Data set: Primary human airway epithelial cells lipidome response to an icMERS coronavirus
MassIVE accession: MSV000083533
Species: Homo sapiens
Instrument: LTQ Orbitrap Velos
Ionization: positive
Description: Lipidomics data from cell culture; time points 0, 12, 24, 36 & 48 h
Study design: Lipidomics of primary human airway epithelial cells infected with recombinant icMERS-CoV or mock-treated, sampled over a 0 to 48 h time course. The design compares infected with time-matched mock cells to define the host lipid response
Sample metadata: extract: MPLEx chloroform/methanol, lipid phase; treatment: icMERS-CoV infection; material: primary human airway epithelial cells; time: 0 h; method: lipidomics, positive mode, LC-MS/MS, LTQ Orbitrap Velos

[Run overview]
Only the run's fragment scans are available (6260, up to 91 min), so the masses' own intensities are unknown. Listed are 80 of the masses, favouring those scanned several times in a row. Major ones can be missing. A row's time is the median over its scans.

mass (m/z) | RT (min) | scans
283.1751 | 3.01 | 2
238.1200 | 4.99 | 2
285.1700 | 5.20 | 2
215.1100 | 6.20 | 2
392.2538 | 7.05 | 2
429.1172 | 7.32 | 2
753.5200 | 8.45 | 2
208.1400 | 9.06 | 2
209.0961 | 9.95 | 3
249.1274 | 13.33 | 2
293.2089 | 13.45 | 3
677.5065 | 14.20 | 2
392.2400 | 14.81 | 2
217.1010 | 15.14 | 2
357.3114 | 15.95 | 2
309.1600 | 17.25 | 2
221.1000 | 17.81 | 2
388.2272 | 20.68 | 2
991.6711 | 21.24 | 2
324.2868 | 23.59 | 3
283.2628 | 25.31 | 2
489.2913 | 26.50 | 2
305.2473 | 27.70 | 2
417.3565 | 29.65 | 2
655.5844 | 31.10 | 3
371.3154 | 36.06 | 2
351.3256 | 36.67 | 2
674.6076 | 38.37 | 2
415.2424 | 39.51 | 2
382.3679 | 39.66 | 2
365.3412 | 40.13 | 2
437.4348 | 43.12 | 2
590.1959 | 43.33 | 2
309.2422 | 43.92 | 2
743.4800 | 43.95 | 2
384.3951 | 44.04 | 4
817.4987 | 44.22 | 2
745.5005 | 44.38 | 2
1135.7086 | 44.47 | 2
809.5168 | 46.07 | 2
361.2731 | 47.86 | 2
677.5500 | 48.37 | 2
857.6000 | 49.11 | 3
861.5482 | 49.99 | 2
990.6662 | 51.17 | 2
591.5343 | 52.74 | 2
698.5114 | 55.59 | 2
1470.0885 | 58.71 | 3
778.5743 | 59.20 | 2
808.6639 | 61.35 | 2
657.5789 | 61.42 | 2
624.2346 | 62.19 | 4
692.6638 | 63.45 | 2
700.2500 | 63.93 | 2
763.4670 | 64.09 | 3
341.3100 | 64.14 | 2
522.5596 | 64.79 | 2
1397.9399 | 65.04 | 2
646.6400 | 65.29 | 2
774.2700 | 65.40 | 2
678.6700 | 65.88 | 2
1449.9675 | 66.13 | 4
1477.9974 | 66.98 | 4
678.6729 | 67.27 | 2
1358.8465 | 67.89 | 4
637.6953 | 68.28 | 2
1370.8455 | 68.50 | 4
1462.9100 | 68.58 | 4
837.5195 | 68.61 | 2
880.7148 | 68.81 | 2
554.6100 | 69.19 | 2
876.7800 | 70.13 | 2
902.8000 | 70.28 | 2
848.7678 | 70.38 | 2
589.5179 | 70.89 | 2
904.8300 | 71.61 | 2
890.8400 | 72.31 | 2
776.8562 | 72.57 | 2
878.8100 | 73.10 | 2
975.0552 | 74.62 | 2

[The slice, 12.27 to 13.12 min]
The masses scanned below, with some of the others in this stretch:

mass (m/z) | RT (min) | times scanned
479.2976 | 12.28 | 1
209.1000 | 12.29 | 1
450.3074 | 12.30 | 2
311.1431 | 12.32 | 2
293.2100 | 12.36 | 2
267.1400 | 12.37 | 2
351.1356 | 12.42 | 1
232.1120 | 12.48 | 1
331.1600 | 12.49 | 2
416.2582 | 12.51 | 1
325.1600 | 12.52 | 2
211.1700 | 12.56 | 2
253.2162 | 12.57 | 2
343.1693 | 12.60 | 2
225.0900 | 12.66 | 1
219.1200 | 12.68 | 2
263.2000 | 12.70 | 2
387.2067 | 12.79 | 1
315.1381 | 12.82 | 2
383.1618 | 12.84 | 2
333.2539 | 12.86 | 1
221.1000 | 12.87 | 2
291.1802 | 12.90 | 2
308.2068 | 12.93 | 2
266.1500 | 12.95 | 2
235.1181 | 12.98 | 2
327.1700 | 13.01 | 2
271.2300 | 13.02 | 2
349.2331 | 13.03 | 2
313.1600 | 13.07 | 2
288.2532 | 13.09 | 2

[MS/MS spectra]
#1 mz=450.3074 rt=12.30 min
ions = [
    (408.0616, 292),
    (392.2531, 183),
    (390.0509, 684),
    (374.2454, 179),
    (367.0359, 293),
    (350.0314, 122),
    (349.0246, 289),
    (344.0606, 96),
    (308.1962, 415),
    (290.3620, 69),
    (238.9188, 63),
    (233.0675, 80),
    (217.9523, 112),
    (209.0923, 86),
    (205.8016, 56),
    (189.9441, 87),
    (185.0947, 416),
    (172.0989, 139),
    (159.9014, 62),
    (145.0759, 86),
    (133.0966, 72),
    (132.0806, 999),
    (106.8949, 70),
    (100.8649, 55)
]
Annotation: Fragments with one fitting formula: 145.0759 C9H9N2+, 133.0966 C5H13N2O2+, 132.0806 C9H10N+. No formula scored well. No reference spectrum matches.

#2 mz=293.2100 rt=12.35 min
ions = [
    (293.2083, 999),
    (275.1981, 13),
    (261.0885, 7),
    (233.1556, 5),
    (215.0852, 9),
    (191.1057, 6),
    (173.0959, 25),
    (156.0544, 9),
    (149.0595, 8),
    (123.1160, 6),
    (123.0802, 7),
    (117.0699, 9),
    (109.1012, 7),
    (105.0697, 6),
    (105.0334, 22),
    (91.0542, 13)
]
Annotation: Candidate ion formulas, none certain: C18H29O3+ 0.82. Under C18H29O3+: peaks explained: 191.1057 C12H15O2+, 149.0595 C9H9O2+, 123.1160 C9H15+, 123.0802 C8H11O+, 117.0699 C9H9+, 109.1012 C8H13+, 105.0697 C8H9+, 105.0334 C7H5O+, 91.0542 C7H7+. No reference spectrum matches.

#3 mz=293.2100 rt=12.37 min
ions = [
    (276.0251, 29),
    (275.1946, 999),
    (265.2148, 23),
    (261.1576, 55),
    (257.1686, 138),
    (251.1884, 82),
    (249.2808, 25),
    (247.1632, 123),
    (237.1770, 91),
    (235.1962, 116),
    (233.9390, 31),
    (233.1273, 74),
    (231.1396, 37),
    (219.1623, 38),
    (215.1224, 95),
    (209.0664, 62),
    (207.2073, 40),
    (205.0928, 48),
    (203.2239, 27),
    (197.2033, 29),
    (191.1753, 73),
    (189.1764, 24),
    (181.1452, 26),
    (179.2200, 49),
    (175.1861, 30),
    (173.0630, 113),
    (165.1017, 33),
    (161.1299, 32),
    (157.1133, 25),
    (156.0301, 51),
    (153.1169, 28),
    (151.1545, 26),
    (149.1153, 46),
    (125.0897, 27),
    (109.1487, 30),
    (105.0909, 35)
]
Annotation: Best ion formula, uncertain: C18H29O3+. Much of the strong signal is not assigned to this ion.

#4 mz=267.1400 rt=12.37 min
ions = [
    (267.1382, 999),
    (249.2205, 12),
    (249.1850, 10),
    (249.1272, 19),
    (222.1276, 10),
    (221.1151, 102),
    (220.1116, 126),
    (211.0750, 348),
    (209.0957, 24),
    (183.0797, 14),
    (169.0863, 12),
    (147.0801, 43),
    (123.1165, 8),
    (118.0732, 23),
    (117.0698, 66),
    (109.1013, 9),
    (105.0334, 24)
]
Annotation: Best ion formula, uncertain: C18H19O2+. Confidence 0.69.
Peaks:
- 105.0334: C7H5O+
- 117.0698: C9H9+
- 147.0801: C10H11O+
- 183.0797: C13H11O+ (loss of C5H8O)
- 209.0957: C15H13O+ (loss of C3H6O)
- 211.0750: C14H11O2+ (loss of C4H8)
- 249.1272: C18H17O+ (loss of H2O)
- 267.1382: C18H19O2+ (precursor)

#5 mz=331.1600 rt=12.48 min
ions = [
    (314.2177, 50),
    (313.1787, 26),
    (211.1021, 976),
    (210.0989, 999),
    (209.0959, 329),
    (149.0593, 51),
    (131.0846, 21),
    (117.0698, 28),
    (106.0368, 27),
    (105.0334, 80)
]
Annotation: Candidate ion formulas, none certain: C13H23N4O6+ 0.09. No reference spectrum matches.

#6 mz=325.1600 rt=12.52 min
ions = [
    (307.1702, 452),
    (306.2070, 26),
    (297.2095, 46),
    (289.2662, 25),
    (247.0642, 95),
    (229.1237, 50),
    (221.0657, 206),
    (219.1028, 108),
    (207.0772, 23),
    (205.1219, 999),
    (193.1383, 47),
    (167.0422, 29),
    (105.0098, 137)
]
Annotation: Composition C24H21O+; not identified further. This scan alone may not settle the call. Much of the strong signal is not assigned to this ion.

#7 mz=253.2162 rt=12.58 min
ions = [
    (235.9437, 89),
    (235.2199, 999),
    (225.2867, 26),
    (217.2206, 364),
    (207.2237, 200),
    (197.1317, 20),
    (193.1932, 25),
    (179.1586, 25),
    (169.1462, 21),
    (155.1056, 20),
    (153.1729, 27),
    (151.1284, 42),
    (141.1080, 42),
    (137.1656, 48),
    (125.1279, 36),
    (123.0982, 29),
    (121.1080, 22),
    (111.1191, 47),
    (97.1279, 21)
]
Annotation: Composition C16H29O2+; not identified further. This scan alone may not settle the call. Much of the strong signal is not assigned to this ion.

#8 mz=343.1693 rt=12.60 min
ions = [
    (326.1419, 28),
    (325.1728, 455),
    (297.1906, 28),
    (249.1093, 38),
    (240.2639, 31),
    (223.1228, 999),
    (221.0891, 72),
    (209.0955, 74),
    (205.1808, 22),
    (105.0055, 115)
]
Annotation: Best ion formula, uncertain: C24H23O2+. This scan alone may not settle the call. Much of the strong signal is not assigned to this ion.

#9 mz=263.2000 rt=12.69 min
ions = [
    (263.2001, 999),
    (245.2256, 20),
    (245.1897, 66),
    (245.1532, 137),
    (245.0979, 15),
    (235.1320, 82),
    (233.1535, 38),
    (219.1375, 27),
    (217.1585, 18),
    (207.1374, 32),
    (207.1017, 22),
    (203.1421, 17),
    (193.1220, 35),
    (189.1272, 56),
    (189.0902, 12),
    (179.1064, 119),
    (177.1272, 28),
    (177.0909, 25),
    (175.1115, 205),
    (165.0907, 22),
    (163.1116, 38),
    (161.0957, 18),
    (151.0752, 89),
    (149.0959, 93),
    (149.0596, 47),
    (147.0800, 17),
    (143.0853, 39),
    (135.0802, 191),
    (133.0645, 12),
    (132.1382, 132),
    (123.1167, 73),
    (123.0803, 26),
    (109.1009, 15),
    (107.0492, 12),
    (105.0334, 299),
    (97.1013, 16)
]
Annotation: Best ion formula, uncertain: C17H27O2+. Confidence 0.89.
Peaks:
- 97.1013: C7H13+
- 105.0334: C7H5O+
- 107.0492: C7H7O+
- 109.1009: C8H13+
- 123.0803: C8H11O+
- 123.1167: C9H15+
- 135.0802: C9H11O+
- 143.0853: C11H11+
- 147.0800: C10H11O+
- 149.0596: C9H9O2+
- 149.0959: C10H13O+
- 151.0752: C9H11O2+
- 161.0957: C11H13O+
- 163.1116: C11H15O+
- 165.0907: C10H13O2+ (loss of C7H14)
- 175.1115: C12H15O+ (loss of C5H12O)
- 177.0909: C11H13O2+ (loss of C6H14)
- 177.1272: C12H17O+ (loss of C5H10O)
- 179.1064: C11H15O2+ (loss of C6H12)
- 189.1272: C13H17O+ (loss of C4H10O)
- 193.1220: C12H17O2+ (loss of C5H10)
- 203.1421: C14H19O+ (loss of C3H8O)
- 207.1374: C13H19O2+ (loss of C4H8)
- 217.1585: C15H21O+ (loss of C2H6O)
- 219.1375: C14H19O2+ (loss of C3H8)
- 233.1535: C15H21O2+ (loss of C2H6)
- 245.1897: C17H25O+ (loss of H2O)
- 263.2001: C17H27O2+ (precursor)

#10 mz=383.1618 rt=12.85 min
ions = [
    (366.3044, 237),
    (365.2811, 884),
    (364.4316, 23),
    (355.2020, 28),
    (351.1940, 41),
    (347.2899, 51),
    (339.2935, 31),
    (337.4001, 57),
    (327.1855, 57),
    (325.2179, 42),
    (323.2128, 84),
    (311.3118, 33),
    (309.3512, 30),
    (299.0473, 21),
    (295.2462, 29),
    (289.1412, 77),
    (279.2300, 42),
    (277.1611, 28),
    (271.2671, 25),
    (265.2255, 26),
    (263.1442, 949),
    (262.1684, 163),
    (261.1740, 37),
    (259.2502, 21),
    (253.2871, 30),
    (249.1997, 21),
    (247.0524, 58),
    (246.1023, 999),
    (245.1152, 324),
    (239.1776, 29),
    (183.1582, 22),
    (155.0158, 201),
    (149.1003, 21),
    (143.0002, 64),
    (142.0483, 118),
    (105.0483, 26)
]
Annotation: Likely formula C24H24O3 ([M+Na]+, ion C24H24NaO3+). This scan alone may not settle the call. Confidence 0.89.
Peaks:
- 263.1442: C19H19O+

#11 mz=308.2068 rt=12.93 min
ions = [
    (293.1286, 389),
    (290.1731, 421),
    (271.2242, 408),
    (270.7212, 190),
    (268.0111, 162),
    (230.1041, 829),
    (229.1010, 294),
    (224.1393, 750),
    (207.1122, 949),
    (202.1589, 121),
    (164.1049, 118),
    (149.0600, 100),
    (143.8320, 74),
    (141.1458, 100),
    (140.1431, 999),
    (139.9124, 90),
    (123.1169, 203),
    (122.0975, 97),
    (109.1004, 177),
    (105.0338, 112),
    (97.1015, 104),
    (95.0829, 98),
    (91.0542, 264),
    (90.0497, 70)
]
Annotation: Fragments with one fitting formula: 140.1431 C9H18N+, 109.1004 C8H13+, 97.1015 C7H13+, 91.0542 C7H7+. No formula scored well. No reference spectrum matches.

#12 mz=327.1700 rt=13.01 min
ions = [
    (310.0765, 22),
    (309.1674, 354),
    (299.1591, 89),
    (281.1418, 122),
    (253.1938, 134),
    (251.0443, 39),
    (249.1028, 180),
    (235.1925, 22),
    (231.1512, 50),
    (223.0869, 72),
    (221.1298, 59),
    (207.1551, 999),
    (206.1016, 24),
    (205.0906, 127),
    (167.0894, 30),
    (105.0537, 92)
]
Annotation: Best ion formula, uncertain: C19H23N2O3+. This scan alone may not settle the call. Much of the strong signal is not assigned to this ion.

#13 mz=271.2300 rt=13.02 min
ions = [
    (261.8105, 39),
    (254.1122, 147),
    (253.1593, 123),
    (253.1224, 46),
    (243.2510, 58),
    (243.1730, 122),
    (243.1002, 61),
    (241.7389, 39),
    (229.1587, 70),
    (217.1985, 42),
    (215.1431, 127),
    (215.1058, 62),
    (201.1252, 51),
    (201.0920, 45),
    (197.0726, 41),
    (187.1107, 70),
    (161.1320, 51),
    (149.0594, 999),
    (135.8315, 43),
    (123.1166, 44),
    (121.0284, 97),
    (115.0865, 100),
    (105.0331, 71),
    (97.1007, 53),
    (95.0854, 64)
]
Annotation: No formula scored well. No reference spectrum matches.

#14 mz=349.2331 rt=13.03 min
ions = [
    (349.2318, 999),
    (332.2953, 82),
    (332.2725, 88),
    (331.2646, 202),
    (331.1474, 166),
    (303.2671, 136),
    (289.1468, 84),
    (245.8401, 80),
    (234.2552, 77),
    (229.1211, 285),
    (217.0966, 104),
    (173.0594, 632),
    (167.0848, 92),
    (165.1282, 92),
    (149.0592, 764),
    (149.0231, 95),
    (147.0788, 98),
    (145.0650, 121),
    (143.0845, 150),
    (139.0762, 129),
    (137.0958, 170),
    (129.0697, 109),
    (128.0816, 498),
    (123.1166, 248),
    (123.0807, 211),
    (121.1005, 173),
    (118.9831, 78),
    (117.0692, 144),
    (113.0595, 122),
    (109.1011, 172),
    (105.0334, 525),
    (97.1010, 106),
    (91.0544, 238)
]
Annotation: Fragments with one fitting formula: 165.1282 C11H17O+, 139.0762 C8H11O2+, 129.0697 C10H9+, 123.1166 C9H15+, 123.0807 C8H11O+, 121.1005 C9H13+, 117.0692 C9H9+, 109.1011 C8H13+, 97.1010 C7H13+, 91.0544 C7H7+. No formula scored well. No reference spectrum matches.

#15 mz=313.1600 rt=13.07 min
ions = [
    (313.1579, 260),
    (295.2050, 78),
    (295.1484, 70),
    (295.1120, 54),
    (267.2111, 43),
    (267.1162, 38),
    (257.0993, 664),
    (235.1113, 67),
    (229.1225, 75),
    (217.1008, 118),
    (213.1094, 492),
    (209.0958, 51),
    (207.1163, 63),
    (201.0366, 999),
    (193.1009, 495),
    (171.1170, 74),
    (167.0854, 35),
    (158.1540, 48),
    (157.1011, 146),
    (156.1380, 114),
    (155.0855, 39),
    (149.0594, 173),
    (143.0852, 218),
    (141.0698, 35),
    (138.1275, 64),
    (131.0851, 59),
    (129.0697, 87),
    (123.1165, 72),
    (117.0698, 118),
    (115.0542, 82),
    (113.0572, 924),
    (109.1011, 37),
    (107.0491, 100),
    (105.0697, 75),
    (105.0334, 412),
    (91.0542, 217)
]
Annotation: Best ion formula, uncertain: C23H21O+. This spectrum alone may not be enough to confirm it.

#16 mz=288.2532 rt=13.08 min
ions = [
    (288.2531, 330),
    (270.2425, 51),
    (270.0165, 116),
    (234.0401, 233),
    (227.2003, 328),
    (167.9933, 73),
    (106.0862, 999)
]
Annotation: [M+H]+ of C16H33NO3; a weak lead is Lauryl diethanolamide, CCCCCCCCCCCC(=O)N(CCO)CCO or something close to it. Confidence 0.63. Likely class: Fatty Acyls.
Peaks:
- 106.0862: C4H12NO2+
- 227.2003: C14H27O2+ (loss of C2H7NO)
- 270.2425: C16H32NO2+ (loss of H2O)
- 288.2531: C16H34NO3+ (precursor)

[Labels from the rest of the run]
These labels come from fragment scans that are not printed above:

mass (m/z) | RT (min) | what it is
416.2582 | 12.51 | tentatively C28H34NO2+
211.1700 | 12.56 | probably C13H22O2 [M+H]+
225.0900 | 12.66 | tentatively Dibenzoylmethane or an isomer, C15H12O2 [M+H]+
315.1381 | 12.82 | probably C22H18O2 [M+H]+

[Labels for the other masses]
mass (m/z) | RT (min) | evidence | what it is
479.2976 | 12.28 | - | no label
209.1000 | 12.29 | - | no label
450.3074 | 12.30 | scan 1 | no label
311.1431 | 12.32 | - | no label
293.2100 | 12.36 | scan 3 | tentatively C18H29O3+ (the spectrum may be mixed)
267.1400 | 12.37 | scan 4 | tentatively C18H19O2+
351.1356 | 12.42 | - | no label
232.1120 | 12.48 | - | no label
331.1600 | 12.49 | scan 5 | no label
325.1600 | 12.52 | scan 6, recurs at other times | probably C24H21O+ (the spectrum may be mixed) (perhaps background, or a peak's tail)
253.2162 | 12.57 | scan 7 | probably C16H29O2+ (the spectrum may be mixed)
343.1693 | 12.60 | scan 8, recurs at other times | tentatively C24H23O2+ (the spectrum may be mixed) (perhaps background, or a peak's tail)
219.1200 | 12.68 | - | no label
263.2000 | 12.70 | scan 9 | tentatively C17H27O2+
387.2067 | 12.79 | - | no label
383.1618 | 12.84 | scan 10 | probably C24H24O3 [M+Na]+
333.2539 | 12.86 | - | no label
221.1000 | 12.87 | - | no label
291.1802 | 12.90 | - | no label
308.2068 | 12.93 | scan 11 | no label
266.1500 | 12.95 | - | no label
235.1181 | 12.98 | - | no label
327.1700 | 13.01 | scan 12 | tentatively C19H23N2O3+ (the spectrum may be mixed)
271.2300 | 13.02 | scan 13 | no label
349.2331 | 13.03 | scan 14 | no label
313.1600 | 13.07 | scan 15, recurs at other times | tentatively C23H21O+ (perhaps background, or a peak's tail)
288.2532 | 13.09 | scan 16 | tentatively Lauryl diethanolamide or an isomer, C16H33NO3 [M+H]+, usually a lab contaminant